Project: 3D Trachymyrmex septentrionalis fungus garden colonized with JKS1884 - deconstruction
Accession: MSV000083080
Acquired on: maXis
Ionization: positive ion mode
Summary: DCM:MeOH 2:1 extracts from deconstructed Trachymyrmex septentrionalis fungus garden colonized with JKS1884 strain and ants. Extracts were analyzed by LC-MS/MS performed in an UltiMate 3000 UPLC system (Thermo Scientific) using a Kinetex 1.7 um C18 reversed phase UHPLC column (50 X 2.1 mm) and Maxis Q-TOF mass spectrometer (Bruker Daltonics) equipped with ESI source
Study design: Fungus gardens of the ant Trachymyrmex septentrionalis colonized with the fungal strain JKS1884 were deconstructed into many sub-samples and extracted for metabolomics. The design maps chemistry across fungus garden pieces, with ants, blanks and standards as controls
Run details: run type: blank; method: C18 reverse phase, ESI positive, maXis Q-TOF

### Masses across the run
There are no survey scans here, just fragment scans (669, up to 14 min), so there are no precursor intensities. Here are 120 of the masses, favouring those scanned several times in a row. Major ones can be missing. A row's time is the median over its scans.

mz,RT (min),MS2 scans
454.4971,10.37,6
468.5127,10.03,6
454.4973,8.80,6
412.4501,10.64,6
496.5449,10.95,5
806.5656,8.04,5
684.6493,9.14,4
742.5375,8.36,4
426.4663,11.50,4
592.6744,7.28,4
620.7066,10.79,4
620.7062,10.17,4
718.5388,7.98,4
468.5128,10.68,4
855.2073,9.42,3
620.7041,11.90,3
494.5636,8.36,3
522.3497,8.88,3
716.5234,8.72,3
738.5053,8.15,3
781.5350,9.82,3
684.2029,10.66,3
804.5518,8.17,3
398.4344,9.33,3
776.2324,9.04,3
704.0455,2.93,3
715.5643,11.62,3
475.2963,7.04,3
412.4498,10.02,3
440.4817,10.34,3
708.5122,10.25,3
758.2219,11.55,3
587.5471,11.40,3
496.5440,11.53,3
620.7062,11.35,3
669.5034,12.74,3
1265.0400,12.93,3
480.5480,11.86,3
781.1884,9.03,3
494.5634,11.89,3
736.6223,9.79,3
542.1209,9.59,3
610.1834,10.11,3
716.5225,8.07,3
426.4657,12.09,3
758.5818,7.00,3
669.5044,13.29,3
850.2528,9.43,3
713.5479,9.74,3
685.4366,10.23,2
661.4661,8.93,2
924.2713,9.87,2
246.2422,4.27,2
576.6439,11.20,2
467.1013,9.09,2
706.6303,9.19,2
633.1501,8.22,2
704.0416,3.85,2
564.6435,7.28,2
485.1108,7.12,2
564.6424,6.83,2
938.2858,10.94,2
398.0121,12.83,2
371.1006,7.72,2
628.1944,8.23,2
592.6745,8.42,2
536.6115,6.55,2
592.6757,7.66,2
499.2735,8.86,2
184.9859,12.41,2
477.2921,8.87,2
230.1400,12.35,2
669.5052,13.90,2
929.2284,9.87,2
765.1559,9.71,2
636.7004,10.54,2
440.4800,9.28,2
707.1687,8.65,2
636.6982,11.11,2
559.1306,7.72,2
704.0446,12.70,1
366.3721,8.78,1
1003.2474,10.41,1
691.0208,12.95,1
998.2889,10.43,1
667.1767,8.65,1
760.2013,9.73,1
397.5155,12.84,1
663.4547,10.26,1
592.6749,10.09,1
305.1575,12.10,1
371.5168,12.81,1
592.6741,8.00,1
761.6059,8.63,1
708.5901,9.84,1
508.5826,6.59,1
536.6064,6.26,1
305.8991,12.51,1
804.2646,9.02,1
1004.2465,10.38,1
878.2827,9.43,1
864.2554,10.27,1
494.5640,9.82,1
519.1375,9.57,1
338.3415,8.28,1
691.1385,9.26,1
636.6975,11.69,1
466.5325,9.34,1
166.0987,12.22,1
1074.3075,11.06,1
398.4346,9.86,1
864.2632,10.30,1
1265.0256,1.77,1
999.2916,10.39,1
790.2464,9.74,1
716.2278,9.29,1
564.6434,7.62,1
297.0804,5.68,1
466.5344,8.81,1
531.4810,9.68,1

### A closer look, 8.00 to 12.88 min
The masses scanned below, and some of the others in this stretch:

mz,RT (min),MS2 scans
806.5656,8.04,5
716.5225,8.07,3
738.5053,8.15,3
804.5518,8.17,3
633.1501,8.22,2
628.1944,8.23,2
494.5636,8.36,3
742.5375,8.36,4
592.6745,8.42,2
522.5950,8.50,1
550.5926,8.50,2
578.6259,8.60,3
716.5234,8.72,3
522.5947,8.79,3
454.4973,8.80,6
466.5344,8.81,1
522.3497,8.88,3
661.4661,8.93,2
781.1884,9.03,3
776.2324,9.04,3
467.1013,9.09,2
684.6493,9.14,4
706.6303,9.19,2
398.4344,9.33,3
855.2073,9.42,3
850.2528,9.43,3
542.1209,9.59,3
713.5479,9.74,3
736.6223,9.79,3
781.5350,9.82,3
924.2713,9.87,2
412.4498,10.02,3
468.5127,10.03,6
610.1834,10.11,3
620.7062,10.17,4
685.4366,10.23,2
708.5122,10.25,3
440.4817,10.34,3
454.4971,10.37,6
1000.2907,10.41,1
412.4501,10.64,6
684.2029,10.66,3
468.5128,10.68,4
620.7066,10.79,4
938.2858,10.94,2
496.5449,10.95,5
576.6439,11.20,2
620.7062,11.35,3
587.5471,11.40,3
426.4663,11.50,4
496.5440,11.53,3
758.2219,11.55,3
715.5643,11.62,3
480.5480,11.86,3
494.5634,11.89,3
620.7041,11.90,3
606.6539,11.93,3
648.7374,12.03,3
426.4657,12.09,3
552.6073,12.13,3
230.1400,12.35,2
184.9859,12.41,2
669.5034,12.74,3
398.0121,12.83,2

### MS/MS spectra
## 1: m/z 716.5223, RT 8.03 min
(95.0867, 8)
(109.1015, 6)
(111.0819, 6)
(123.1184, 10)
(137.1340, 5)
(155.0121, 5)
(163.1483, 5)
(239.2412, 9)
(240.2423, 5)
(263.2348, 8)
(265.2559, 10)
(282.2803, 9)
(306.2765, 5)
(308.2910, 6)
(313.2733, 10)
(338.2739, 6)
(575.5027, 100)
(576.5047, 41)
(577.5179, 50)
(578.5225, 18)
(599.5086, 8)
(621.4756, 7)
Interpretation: phosphatidylethanolamine; PE 34:2; C39H74NO8P; [M+H]+. Only the total of carbons and double bonds is known.
Fragment ions: 577.5179 C37H69O4+; 575.5027 C37H67O4+; 313.2733 C19H37O3+; 282.2803 C18H36NO+; 163.1483 C12H19+; 109.1015 C8H13+

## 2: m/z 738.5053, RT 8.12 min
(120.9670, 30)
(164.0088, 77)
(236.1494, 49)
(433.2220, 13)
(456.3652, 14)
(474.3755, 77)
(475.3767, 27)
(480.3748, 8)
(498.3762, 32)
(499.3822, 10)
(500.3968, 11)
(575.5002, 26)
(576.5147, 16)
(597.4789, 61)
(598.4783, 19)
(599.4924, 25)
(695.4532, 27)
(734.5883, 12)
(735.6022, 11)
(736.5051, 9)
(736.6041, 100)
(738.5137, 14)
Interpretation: Appears at about the same time as scan 1, and together they fit one molecule, C39H74NO8P, as [M+H]+ there and [M+Na]+ here. The ion is then C39H74NNaO8P+.
Fragment ions: 738.5137 C39H74NNaO8P+ precursor; 695.4532 C36H67NNaO8P+•; 575.5002 C35H68NaO4+; 456.3652 C24H51NNaO5+; 236.1494 C10H22NO5+; 164.0088 C2H8NNaO4P+

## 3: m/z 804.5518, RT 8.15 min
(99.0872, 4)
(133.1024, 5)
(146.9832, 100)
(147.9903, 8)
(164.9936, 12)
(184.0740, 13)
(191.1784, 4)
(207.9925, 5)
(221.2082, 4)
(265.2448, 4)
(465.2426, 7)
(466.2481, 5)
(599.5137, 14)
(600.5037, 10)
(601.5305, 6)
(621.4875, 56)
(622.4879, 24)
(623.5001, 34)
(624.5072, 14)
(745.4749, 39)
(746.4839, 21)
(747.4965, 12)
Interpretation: Best ion formula, uncertain: C44H80NNaO8P+. (p = 0.77).
Fragment ions: 747.4965 C41H73NaO8P+ (loss of C3H7N); 746.4839 C41H72NaO8P+•; 624.5072 C35H72NNaO4P+; 599.5137 C34H73NaO4P+; 465.2426 C25H38O6P+; 164.9936 C2H7NaO5P+; 133.1024 C10H13+

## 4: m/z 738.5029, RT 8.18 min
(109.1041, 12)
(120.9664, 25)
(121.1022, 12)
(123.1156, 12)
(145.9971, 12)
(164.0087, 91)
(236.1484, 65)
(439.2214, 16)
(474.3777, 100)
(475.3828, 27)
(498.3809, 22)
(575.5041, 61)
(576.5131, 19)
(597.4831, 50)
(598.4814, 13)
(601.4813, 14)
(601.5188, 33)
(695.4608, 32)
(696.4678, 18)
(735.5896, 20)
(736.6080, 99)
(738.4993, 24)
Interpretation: Elutes with scan 1, and the two masses fit one molecule, C39H74NO8P, as [M+H]+ there and [M+Na]+ here. So this ion is probably C39H74NNaO8P+.
Fragment ions: 738.4993 C39H74NNaO8P+ precursor; 695.4608 C37H69NaO8P+ (loss of C2H5N); 601.5188 C37H70NaO4+; 597.4831 C37H66NaO4+; 439.2214 C21H37NaO6P+; 236.1484 C10H22NO5+; 164.0087 C2H8NNaO4P+; 145.9971 C2H6NNaO3P+; 121.1022 C9H13+

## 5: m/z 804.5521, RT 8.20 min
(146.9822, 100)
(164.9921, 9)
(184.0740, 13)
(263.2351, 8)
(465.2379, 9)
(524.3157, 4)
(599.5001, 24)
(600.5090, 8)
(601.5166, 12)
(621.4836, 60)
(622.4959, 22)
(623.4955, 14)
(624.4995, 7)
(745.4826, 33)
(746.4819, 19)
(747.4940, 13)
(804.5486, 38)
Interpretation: A weak lead: PC 36:4, C44H80NO8P, [M+Na]+. (p = 0.59).
Fragment ions: 804.5486 C44H80NNaO8P+ precursor; 747.4940 C41H73NaO8P+ (loss of C3H7N); 745.4826 C41H71NaO8P+ (loss of C3H9N); 601.5166 C37H70NaO4+; 600.5090 C33H72NNaO4P+; 599.5001 C37H68NaO4+; 524.3157 C28H47NO6P+; 465.2379 C23H39NaO6P+; 263.2351 C16H32NaO+; 164.9921 C2H7NaO5P+; 146.9822 C2H5NaO4P+

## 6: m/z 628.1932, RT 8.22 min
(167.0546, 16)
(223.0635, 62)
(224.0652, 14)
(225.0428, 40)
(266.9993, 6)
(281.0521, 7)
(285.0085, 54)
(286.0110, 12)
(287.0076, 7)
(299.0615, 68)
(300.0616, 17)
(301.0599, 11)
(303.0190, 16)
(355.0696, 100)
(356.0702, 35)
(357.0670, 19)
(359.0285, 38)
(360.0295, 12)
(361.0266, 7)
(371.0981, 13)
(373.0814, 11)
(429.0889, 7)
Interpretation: Likely siloxane background ion. (p = 0.95)

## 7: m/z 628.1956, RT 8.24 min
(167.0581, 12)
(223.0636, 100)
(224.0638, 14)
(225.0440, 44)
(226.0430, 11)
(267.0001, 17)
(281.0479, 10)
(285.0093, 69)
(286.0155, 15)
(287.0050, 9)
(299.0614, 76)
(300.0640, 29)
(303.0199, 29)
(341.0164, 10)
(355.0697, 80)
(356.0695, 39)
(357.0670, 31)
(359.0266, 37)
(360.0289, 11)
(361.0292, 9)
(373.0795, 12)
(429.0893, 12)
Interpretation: Likely siloxane background ion. (p = 0.95)

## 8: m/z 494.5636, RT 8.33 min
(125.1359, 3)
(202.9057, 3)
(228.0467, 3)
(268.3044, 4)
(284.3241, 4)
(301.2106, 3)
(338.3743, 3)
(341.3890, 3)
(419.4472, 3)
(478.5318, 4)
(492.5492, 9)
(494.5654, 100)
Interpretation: Best ion formula, uncertain: C34H72N+.

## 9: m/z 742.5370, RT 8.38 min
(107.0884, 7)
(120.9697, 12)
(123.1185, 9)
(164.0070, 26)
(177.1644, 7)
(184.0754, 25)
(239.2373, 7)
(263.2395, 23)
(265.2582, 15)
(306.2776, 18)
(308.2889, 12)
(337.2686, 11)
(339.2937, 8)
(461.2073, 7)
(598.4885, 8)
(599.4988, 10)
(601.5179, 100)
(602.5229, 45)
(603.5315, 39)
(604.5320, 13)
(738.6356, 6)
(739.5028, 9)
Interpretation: Ion formula C41H77NO8P+; adduct and structure open. (p = 0.92). Likely class: Glycerophospholipids. A better scan would help confirm this.
Fragment ions: 601.5179 C39H69O4+; 239.2373 C16H31O+; 184.0754 C12H10NO+; 177.1644 C13H21+; 120.9697 C2H2O4P+

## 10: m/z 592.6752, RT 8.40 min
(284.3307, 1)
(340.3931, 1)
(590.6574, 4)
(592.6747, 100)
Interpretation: Ion formula C41H86N+; adduct and structure open.

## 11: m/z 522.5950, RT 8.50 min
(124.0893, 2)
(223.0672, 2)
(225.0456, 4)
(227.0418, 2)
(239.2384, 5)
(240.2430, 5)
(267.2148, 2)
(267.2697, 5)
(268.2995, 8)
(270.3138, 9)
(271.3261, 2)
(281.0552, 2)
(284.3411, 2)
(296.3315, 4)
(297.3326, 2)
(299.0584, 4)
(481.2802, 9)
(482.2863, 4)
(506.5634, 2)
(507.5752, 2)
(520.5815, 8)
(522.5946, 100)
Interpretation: Best ion formula, uncertain: C36H76N+.

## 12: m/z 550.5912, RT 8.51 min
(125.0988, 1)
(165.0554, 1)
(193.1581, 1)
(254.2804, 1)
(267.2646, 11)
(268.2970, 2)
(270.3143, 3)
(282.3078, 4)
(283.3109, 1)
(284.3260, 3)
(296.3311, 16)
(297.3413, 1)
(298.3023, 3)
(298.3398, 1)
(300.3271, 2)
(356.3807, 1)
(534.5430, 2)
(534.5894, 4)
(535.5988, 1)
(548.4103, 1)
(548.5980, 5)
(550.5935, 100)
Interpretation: Best ion formula, uncertain: C37H76NO+. A better scan would help confirm this.

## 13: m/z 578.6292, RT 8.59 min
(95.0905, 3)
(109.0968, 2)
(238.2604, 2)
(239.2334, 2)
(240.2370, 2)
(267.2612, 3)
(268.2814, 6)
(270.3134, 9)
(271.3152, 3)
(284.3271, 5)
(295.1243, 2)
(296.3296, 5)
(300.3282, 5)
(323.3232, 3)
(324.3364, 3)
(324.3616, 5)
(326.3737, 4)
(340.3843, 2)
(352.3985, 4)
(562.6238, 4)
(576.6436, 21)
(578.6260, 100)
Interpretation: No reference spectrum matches. No formula scored well.

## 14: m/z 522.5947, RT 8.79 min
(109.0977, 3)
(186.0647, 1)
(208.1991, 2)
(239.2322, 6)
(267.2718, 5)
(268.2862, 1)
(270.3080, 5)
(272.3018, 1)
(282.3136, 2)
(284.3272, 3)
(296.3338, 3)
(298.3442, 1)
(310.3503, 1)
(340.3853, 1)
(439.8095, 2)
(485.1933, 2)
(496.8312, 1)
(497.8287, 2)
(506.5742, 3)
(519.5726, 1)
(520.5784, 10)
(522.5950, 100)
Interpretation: Ion formula C36H76N+; adduct and structure open. A better scan would help confirm this.

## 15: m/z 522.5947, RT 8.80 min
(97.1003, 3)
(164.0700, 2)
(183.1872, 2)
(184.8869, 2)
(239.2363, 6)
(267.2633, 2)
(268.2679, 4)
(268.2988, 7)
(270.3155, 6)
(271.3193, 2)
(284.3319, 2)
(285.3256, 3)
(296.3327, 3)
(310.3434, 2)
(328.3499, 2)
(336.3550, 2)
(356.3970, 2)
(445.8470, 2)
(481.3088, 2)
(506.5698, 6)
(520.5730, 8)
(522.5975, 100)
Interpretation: Best ion formula, uncertain: C36H76N+. A better scan would help confirm this.

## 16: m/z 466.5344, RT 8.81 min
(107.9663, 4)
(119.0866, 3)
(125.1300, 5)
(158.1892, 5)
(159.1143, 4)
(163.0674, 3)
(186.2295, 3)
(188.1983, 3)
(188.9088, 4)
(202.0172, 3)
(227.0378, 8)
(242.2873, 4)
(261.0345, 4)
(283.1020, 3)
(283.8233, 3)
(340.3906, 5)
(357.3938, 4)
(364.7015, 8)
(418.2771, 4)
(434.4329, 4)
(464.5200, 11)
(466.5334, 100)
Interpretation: Best ion formula, uncertain: C32H68N+.

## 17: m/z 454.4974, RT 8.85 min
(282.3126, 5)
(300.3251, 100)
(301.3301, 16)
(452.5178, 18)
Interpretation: Best ion formula, uncertain: C30H64NO+. (p = 0.81).
Fragment ions: 300.3251 C19H42NO+

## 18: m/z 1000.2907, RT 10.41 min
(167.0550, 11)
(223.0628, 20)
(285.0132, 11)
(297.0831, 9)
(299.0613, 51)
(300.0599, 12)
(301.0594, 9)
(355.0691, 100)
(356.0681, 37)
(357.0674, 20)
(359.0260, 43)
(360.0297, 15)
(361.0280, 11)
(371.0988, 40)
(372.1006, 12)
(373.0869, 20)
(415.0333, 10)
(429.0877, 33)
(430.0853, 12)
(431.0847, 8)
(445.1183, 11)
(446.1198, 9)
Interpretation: Likely siloxane background ion. (p = 0.95)

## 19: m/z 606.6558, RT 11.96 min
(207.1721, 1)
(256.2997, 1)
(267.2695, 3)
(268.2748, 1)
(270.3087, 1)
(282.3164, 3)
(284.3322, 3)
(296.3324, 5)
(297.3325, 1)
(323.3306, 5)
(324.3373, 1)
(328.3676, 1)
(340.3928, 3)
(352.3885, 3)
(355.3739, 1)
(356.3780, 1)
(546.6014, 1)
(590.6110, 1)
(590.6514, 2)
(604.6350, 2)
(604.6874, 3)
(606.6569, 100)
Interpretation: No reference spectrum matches. Candidate ion formulas, none certain: C41H84NO+, score 0.44.

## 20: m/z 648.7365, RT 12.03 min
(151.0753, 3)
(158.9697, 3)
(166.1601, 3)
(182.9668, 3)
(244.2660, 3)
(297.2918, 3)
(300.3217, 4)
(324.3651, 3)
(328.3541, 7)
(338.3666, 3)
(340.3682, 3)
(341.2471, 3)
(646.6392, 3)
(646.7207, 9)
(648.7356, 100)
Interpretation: Best ion formula, uncertain: C45H94N+.

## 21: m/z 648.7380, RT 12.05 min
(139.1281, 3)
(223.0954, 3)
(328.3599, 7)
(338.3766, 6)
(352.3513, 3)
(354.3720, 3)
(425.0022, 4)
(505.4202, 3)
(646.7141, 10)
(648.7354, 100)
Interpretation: Best ion formula, uncertain: C45H94N+. A better scan would help confirm this.

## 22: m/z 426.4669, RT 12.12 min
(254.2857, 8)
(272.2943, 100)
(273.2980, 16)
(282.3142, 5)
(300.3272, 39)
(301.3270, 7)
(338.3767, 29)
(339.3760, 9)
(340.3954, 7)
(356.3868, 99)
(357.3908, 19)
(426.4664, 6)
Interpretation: Ion formula C28H60NO+; adduct and structure open. A better scan would help confirm this.

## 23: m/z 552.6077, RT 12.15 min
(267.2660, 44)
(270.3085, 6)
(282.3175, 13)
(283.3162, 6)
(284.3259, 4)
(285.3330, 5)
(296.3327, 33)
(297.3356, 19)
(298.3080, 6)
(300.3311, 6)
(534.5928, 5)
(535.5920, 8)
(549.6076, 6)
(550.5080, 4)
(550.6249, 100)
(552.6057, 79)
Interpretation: Best ion formula, uncertain: C37H78NO+. A better scan would help confirm this.

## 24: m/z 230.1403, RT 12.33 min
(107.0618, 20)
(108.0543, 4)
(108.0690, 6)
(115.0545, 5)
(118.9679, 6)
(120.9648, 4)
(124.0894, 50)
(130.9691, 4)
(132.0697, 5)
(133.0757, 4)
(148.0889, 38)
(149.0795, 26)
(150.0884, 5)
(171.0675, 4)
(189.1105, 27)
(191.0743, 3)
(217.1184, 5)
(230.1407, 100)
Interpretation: Best ion formula, uncertain: C12H16N5+. A better scan would help confirm this. Much of the strong signal is not assigned to this ion.

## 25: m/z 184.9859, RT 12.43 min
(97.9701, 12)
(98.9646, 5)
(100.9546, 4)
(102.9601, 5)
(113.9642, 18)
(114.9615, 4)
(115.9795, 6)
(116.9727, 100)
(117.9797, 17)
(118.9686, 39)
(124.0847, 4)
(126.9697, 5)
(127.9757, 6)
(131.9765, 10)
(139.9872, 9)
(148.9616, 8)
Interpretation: Likely inorganic or metal-containing ion. (p = 0.80)

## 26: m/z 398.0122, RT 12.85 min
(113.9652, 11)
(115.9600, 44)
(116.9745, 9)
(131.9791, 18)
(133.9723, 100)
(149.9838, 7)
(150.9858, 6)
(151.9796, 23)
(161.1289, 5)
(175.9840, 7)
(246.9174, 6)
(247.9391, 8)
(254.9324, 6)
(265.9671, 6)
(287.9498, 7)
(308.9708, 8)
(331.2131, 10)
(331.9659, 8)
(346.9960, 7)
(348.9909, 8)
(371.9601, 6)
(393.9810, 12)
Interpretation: Likely inorganic or metal-containing ion. (p = 0.65)

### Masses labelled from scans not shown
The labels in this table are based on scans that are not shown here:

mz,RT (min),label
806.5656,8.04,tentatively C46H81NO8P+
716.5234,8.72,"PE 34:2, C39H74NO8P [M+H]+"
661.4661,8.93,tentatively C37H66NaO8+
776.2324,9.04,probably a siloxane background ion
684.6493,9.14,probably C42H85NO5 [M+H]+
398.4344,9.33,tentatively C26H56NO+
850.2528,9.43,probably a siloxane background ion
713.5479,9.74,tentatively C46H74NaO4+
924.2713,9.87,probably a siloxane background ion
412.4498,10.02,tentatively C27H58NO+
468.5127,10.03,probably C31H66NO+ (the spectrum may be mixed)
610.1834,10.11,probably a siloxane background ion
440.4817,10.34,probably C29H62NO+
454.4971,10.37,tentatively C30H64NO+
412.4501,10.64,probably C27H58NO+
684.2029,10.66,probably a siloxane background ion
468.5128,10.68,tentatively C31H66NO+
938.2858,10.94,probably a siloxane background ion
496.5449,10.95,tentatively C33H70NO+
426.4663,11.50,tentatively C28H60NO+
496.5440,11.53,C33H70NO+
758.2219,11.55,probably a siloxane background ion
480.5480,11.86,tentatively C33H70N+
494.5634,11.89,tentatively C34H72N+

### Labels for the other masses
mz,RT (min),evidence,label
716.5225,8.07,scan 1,"PE 34:2, C39H74NO8P [M+H]+"
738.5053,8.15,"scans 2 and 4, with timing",probably [M+Na]+ of the molecule that gives 716.5225 (PE 34:2)
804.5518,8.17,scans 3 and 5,"tentatively PC 36:4, C44H80NO8P [M+Na]+"
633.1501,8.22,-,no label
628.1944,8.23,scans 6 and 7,probably a siloxane background ion
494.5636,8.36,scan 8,tentatively C34H72N+
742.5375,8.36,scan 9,probably C41H77NO8P+
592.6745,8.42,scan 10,probably C41H86N+
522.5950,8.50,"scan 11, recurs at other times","tentatively C36H76N+ (perhaps background, or a peak's tail)"
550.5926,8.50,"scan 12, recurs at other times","tentatively C37H76NO+ (perhaps background, or a peak's tail)"
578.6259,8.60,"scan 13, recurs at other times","no label (perhaps background, or a peak's tail)"
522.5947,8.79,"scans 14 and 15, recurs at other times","probably C36H76N+ (perhaps background, or a peak's tail)"
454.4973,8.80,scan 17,tentatively C30H64NO+
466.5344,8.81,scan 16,tentatively C32H68N+
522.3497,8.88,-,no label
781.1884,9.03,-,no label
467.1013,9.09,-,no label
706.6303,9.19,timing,probably [M+Na]+ of the molecule that gives 684.6493 (C42H85NO5)
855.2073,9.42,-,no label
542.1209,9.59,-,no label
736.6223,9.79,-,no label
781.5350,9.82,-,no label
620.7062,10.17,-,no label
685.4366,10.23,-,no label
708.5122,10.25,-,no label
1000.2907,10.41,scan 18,probably a siloxane background ion
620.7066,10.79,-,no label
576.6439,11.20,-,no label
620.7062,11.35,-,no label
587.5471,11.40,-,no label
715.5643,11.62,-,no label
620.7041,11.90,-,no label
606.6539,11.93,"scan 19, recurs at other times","no label (perhaps background, or a peak's tail)"
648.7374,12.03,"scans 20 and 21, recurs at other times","tentatively C45H94N+ (perhaps background, or a peak's tail)"
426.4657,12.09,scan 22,probably C28H60NO+
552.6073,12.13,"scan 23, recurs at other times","tentatively C37H78NO+ (perhaps background, or a peak's tail)"
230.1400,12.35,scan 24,tentatively C12H16N5+ (the spectrum may be mixed)
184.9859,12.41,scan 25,probably an inorganic or metal-containing ion
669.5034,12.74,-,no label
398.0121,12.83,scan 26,probably an inorganic or metal-containing ion

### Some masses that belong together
- At 8.07 min, 2 masses probably come from one molecule, PE 34:2 (C39H74NO8P): 716.5225 [M+H]+ and 738.5053 [M+Na]+.
- At 9.14 min, 2 masses probably come from one molecule, C42H85NO5: 684.6493 [M+H]+ and 706.6303 [M+Na]+.